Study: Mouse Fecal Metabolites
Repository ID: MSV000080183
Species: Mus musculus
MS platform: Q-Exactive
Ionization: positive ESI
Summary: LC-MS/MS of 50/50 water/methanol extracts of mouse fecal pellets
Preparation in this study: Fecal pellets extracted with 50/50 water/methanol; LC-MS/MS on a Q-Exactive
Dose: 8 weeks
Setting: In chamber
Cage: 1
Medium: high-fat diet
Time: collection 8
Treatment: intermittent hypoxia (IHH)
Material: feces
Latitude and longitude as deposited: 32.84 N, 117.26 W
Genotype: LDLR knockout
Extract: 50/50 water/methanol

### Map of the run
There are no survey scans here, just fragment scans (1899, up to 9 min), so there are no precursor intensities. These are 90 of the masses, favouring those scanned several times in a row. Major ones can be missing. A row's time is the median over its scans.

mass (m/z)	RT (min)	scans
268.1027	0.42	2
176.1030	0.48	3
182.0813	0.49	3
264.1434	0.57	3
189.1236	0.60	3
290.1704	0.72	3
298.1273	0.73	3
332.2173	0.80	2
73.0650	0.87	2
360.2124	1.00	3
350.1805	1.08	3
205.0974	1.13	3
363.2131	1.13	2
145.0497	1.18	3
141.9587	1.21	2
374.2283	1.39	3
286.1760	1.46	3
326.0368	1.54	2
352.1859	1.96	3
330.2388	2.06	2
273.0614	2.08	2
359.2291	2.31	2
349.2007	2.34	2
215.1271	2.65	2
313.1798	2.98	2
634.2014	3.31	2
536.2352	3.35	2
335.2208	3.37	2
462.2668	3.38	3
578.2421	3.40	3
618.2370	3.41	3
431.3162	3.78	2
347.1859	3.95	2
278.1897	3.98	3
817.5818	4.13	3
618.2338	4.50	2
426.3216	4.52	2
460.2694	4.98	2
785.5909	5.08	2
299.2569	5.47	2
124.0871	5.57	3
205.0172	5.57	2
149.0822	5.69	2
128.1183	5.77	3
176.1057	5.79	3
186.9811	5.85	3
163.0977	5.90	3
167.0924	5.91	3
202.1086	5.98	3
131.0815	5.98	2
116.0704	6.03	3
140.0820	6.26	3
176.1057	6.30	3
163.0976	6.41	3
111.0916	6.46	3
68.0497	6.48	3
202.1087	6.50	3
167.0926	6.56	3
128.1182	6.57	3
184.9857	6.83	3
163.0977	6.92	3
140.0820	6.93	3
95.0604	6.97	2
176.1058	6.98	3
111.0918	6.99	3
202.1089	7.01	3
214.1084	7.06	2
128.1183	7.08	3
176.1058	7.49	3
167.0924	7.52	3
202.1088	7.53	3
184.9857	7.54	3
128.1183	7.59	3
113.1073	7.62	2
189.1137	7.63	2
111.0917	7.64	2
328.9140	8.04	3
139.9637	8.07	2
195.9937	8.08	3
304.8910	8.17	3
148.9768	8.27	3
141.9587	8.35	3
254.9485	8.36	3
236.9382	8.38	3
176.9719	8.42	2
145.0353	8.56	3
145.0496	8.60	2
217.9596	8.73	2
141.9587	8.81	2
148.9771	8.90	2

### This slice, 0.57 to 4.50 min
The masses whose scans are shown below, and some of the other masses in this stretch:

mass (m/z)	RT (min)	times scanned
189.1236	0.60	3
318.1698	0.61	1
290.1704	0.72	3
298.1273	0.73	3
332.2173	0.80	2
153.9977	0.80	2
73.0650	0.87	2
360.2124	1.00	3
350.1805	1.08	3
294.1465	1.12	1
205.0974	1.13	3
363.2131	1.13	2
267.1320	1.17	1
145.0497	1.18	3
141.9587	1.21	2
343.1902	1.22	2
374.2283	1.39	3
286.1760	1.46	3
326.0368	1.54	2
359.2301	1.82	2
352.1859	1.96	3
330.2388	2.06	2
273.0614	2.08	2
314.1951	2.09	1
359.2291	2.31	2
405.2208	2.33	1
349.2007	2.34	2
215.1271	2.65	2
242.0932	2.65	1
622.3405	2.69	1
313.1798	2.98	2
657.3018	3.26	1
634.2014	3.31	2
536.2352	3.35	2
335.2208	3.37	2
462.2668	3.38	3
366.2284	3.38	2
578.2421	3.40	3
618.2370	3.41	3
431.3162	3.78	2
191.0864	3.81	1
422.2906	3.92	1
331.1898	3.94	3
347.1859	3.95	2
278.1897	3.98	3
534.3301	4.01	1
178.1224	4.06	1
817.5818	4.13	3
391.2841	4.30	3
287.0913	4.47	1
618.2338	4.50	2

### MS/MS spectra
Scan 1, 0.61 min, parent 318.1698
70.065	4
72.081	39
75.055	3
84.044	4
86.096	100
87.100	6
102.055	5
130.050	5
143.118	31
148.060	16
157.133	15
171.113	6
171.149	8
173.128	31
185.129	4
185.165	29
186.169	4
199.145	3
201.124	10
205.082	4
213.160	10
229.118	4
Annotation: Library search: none. Formula: undetermined. Fragments with one fitting formula: 130.050 C5H8NO3+, 86.096 C5H12N+, 72.081 C4H10N+. Often a marker: 86.096 (leucine or isoleucine immonium); isomers are possible.

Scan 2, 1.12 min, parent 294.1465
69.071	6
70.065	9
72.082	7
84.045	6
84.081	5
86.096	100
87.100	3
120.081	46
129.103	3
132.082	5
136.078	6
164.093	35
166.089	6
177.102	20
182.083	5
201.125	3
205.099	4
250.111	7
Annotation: C14H20N3O4+; most likely C14H19N3O4 as [M+H]+. No structure assigned.
Annotated peaks: 177.102 C10H13N2O+; 132.082 C9H10N+; 120.081 C8H10N+; 86.096 C5H12N+; 84.081 C5H10N+; 84.045 C4H6NO+; 72.082 C4H10N+; 70.065 C4H8N+; 69.071 C5H9+

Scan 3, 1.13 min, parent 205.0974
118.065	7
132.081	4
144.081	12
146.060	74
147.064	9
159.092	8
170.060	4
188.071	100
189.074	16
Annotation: [M+H]+, C11H12N2O2, NC(Cc1c[nH]c2ccccc12)C(=O)O, Tryptophan [level 2] Ambiguous: O=C(O)CNCc1c[nH]c2ccccc12 fits too.
Annotated peaks: 188.071 C11H10NO2+ (NH3 lost); 170.060 C11H8NO+ (H2O + NH3 lost); 159.092 C10H11N2+ (CH2O2 lost); 146.060 C9H8NO+ (C2H5NO lost); 144.081 C10H10N+ (CH3NO2 lost); 132.081 C9H10N+ (C2H3NO2 lost); 118.065 C8H8N+ (C3H5NO2 lost)

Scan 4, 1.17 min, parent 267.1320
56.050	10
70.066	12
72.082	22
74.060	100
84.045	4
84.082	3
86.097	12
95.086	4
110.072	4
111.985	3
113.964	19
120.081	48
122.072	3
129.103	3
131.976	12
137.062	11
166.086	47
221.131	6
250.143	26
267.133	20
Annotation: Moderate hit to H-Thr-Phe-OH, CC(O)C(N)C(=O)NC(Cc1ccccc1)C(=O)O; C13H18N2O4 as [M+H]+. The formula is firmer than the structure.
Annotated peaks: 267.133 C13H19N2O4+ (precursor); 166.086 C9H12NO2+; 129.103 C6H13N2O+; 120.081 C8H10N+; 86.097 C5H12N+; 84.082 C5H10N+; 84.045 C4H6NO+; 74.060 C3H8NO+; 72.082 C4H10N+; 70.066 C4H8N+; 56.050 C3H6N+

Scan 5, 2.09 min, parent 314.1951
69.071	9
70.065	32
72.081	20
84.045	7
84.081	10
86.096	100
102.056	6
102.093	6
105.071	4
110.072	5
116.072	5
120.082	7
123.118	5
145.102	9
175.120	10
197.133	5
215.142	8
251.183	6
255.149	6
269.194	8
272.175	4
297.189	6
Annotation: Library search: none. Candidate ion formulas, none certain: C16H28NO5+ 0.41. Fragments with one fitting formula: 145.102 C11H13+, 102.056 C4H8NO2+, 86.096 C5H12N+, 84.081 C5H10N+, 84.045 C4H6NO+, 72.081 C4H10N+, 70.065 C4H8N+, 69.071 C5H9+. Often a marker: 86.096 (leucine or isoleucine immonium), 70.065 (proline immonium); isomers are possible.

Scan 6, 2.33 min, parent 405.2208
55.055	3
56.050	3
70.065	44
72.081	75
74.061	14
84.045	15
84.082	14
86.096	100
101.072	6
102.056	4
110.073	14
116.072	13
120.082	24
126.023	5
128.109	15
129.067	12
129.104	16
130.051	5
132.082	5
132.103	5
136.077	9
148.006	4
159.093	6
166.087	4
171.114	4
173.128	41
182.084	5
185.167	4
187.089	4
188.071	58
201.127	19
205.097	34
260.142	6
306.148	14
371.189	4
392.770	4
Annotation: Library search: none. Formula: undetermined. Fragments with one fitting formula: 130.051 C5H8NO3+, 101.072 C4H9N2O+, 86.096 C5H12N+, 84.082 C5H10N+, 84.045 C4H6NO+, 74.061 C3H8NO+, 72.081 C4H10N+, 70.065 C4H8N+. Often a marker: 86.096 (leucine or isoleucine immonium), 84.045 (glutamate or glutamine fragment), 70.065 (proline immonium); isomers are possible.

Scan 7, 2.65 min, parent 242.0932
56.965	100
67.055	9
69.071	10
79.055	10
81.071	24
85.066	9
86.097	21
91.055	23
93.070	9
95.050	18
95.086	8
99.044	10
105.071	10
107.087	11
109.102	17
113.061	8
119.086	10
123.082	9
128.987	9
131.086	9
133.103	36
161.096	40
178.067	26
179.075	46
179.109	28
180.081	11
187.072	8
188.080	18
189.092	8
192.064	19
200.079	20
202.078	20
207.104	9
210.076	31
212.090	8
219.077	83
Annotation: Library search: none. Formula: undetermined. Fragments with one fitting formula: 131.086 C10H11+, 119.086 C9H11+, 109.102 C8H13+, 107.087 C8H11+, 99.044 C5H7O2+, 95.086 C7H11+, 95.050 C6H7O+, 93.070 C7H9+, 91.055 C7H7+, 86.097 C5H12N+, 85.066 C5H9O+, 81.071 C6H9+, 79.055 C6H7+, 69.071 C5H9+, 67.055 C5H7+. Often a marker: 91.055 (benzyl or tropylium), 86.097 (leucine or isoleucine immonium); isomers are possible.

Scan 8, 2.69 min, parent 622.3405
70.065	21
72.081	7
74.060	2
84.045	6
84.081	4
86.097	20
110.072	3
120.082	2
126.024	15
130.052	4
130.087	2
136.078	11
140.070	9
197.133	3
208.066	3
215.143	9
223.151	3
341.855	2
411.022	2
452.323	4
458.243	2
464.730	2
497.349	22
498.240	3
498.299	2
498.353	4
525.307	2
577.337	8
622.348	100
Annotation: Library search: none. Formula: undetermined. Fragments with one fitting formula: 130.087 C6H12NO2+, 86.097 C5H12N+, 84.081 C5H10N+, 84.045 C4H6NO+, 74.060 C3H8NO+, 72.081 C4H10N+, 70.065 C4H8N+. Often a marker: 86.097 (leucine or isoleucine immonium), 84.081 (lysine or pipecolate immonium), 84.045 (glutamate or glutamine fragment); isomers are possible.

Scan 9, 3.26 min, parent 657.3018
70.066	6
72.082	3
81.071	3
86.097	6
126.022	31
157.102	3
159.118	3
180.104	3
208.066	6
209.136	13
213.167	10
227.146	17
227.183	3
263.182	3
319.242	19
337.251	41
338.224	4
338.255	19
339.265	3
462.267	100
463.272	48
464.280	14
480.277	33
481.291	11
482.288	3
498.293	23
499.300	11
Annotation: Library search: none. Formula: undetermined. Fragments with one fitting formula: 86.097 C5H12N+, 70.066 C4H8N+.

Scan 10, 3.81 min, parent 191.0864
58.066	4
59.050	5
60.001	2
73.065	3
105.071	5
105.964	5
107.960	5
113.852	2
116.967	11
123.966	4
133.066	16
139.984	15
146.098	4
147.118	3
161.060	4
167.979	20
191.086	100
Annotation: Best ion formula, uncertain: C15H11+. May be an in-source fragment.

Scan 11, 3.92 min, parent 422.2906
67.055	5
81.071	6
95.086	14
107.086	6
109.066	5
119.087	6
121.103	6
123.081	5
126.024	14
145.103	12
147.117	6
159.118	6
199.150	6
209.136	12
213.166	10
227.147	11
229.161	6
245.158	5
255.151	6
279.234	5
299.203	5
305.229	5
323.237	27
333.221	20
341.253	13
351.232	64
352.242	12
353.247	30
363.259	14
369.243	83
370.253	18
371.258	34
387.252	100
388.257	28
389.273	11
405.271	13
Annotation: C24H40NO5+; most likely C24H36O5 as [M+NH4]+. No structure assigned.
Structure candidates for C24H36O5 [M+NH4]+, most likely first: 3a-7,12-diketo-cholanic-acid, CC(CCC(=O)O)C1CCC2C3C(=O)CC4CC(O)CCC4(C)C3CC(=O)C12C: 0.15; 3alpha,12alpha-Dihydroxy-6-oxo-5beta-chol-7-en-24-oic Acid, CC(CCC(=O)O)C1CCC2C3=CC(=O)C4CC(O)CCC4(C)C3CC(O)C21C: 0.06; 6,7-diketolithocholic acid, CC(CCC(=O)O)C1CCC2C3C(=O)C(=O)C4CC(O)CCC4(C)C3CCC12C: 0.05; other: 0.74
Annotated peaks: 387.252 C24H35O4+ (H2O + NH3 lost); 369.243 C24H33O3+ (2 H2O + NH3 lost); 352.242 C24H32O2+•; 351.232 C24H31O2+; 333.221 C24H29O+; 323.237 C23H31O+; 159.118 C12H15+; 147.117 C11H15+; 123.081 C8H11O+; 107.086 C8H11+; 95.086 C7H11+; 81.071 C6H9+; 67.055 C5H7+

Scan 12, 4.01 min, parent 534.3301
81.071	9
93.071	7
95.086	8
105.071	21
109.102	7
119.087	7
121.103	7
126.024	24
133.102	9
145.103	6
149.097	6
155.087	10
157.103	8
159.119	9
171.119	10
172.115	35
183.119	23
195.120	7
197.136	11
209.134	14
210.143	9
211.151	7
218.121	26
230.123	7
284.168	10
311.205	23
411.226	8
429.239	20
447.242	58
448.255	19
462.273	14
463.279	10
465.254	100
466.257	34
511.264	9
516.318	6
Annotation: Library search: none. Formula: undetermined. Fragments with one fitting formula: 95.086 C7H11+, 93.071 C7H9+, 81.071 C6H9+.

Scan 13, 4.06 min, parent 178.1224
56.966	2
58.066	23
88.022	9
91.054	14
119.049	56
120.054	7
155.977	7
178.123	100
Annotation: The ion is C11H16NO+.
Structure candidates for C11H16NO [M]+, most likely first: (3-formylphenyl)methyl-trimethylazanium, C[N+](C)(C)Cc1cccc(C=O)c1: 0.28; (2-formylphenyl)methyl-trimethylazanium, C[N+](C)(C)Cc1ccccc1C=O: 0.27; trimethyl(phenacyl)azanium, C[N+](C)(C)CC(=O)c1ccccc1: 0.16; (4-formylphenyl)methyl-trimethylazanium, C[N+](C)(C)Cc1ccc(C=O)cc1: 0.04; other: 0.25
Annotated peaks: 178.123 C11H16NO+ (precursor); 119.049 C8H7O+ (C3H9N lost); 91.054 C7H7+ (C4H9NO lost); 58.066 C3H8N+

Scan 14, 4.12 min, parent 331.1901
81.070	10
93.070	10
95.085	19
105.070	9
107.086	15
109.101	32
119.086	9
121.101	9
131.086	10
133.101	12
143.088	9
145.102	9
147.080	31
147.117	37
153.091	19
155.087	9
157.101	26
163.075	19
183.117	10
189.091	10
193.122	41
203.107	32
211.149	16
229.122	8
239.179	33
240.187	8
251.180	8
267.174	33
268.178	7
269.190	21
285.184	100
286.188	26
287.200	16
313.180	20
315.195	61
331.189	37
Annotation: C20H27O4+; most likely C20H26O4 as [M+H]+. No structure assigned.
Annotated peaks: 331.189 C20H27O4+ (precursor); 313.180 C20H25O3+ (H2O lost); 287.200 C19H27O2+ (CO2 lost); 285.184 C19H25O2+ (CH2O2 lost); 269.190 C19H25O+ (CH2O3 lost); 267.174 C19H23O+ (CH2O2 + H2O lost); 251.180 C19H23+ (CH4O4 lost); 239.179 C18H23+ (C2H4O4 lost); 229.122 C15H17O2+; 211.149 C16H19+; 203.107 C13H15O2+; 193.122 C12H17O2+; 189.091 C12H13O2+; 183.117 C14H15+; 163.075 C10H11O2+; 157.101 C12H13+; 153.091 C9H13O2+; 147.117 C11H15+; 147.080 C10H11O+; 145.102 C11H13+; 133.101 C10H13+; 131.086 C10H11+; 121.101 C9H13+; 119.086 C9H11+; 109.101 C8H13+; 107.086 C8H11+; 105.070 C8H9+; 95.085 C7H11+; 93.070 C7H9+; 81.070 C6H9+

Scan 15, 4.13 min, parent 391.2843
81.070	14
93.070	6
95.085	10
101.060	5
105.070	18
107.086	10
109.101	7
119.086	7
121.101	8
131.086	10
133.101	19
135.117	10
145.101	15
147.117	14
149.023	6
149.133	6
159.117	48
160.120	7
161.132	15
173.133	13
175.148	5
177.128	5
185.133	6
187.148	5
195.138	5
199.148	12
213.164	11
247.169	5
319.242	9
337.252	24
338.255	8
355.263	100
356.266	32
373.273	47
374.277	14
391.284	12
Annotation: The ion is C24H39O4+. Likely class: Steroids and steroid derivatives.
Annotated peaks: 391.284 C24H39O4+ (precursor); 373.273 C24H37O3+ (H2O lost); 355.263 C24H35O2+ (2 H2O lost); 337.252 C24H33O+ (3 H2O lost); 319.242 C24H31+; 247.169 C16H23O2+; 213.164 C16H21+; 199.148 C15H19+; 195.138 C12H19O2+; 187.148 C14H19+; 185.133 C14H17+; 177.128 C12H17O+; 175.148 C13H19+; 173.133 C13H17+; 161.132 C12H17+; 159.117 C12H15+; 149.133 C11H17+; 149.023 C8H5O3+; 147.117 C11H15+; 145.101 C11H13+; 135.117 C10H15+; 133.101 C10H13+; 131.086 C10H11+; 121.101 C9H13+; 119.086 C9H11+; 109.101 C8H13+; 107.086 C8H11+; 105.070 C8H9+; 101.060 C5H9O2+; 95.085 C7H11+; 93.070 C7H9+; 81.070 C6H9+

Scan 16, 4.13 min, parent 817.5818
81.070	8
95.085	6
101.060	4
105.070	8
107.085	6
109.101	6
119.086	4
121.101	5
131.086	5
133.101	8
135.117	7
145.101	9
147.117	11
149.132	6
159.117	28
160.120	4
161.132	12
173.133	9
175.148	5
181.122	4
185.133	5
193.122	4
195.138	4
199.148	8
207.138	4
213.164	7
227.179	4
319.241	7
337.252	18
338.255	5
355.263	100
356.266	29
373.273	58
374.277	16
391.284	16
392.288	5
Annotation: The ion is C48H81O10+.
Annotated peaks: 391.284 C24H39O4+; 373.273 C24H37O3+; 355.263 C24H35O2+; 337.252 C24H33O+; 319.241 C24H31+; 213.164 C16H21+; 207.138 C13H19O2+; 199.148 C15H19+; 195.138 C12H19O2+; 193.122 C12H17O2+; 185.133 C14H17+; 175.148 C13H19+; 173.133 C13H17+; 161.132 C12H17+; 159.117 C12H15+; 149.132 C11H17+; 147.117 C11H15+; 145.101 C11H13+; 135.117 C10H15+; 133.101 C10H13+; 131.086 C10H11+; 121.101 C9H13+; 119.086 C9H11+; 109.101 C8H13+; 107.085 C8H11+; 105.070 C8H9+; 95.085 C7H11+; 81.070 C6H9+

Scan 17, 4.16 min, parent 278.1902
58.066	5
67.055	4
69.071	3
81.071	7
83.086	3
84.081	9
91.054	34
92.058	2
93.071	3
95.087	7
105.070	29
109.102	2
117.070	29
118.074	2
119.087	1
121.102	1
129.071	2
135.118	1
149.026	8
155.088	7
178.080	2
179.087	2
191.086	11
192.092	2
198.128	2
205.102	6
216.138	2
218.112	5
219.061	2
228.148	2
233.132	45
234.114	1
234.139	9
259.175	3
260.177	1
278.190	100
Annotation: Formula C20H23N, ion [M+H]+. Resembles Amitriptyline (CN(C)CCC=C1c2ccccc2CCc2ccccc21) but not peak for peak; possibly an isomer.
Annotated peaks: 278.190 C20H24N+ (precursor); 233.132 C18H17+ (C2H7N lost); 205.102 C16H13+ (C4H11N lost); 191.086 C15H11+ (C5H13N lost); 117.070 C9H9+; 105.070 C8H9+; 91.054 C7H7+; 84.081 C5H10N+; 58.066 C3H8N+

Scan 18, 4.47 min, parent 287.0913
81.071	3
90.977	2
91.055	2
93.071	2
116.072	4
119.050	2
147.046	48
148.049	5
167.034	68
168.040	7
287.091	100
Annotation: The ion is C16H15O5+. May be an in-source fragment.
Annotated peaks: 287.091 C16H15O5+ (precursor); 167.034 C8H7O4+

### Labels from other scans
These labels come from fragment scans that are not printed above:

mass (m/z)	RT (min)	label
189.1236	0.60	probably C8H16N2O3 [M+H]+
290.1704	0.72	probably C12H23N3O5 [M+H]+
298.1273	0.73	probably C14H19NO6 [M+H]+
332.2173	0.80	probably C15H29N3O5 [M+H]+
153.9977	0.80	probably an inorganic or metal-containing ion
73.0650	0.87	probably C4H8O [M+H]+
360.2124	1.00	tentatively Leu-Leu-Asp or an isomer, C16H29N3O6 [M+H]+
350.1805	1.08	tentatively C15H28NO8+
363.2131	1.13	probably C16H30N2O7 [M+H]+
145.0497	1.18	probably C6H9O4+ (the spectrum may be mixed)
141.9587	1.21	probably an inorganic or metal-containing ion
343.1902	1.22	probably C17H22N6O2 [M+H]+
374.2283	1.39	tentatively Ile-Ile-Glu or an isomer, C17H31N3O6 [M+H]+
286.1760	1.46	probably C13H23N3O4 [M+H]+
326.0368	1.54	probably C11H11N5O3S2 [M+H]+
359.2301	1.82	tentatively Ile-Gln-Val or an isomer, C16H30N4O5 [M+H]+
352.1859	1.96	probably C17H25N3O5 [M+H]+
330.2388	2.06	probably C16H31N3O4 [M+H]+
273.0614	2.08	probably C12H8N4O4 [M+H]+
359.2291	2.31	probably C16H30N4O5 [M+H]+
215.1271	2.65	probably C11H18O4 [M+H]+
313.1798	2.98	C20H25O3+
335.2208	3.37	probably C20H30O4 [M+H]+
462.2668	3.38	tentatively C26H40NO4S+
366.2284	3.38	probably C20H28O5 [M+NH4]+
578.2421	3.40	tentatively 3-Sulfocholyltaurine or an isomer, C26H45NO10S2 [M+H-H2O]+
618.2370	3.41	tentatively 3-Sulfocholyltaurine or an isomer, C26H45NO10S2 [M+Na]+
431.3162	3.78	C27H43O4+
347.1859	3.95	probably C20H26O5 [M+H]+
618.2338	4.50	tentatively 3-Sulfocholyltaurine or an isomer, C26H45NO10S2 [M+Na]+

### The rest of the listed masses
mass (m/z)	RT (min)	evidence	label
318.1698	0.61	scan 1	unknown
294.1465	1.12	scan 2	probably C14H19N3O4 [M+H]+
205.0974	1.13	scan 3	putatively Tryptophan or an isomer, C11H12N2O2 [M+H]+
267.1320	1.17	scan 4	tentatively H-Thr-Phe-OH or an isomer, C13H18N2O4 [M+H]+
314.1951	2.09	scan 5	unknown
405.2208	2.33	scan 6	unknown
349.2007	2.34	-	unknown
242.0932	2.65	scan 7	unknown
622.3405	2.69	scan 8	unknown
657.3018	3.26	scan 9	unknown
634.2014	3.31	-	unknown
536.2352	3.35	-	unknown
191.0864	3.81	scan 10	tentatively C15H11+
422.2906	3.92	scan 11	probably C24H36O5 [M+NH4]+
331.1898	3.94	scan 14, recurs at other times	probably C20H26O4 [M+H]+ (perhaps background, or a peak's tail)
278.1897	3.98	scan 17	tentatively Amitriptyline or an isomer, C20H23N [M+H]+
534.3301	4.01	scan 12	unknown
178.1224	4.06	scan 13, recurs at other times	C11H16NO+ (perhaps background, or a peak's tail)
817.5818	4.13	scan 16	C48H81O10+
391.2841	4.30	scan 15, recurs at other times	C24H39O4+ (perhaps background, or a peak's tail)
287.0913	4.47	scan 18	probably C16H15O5+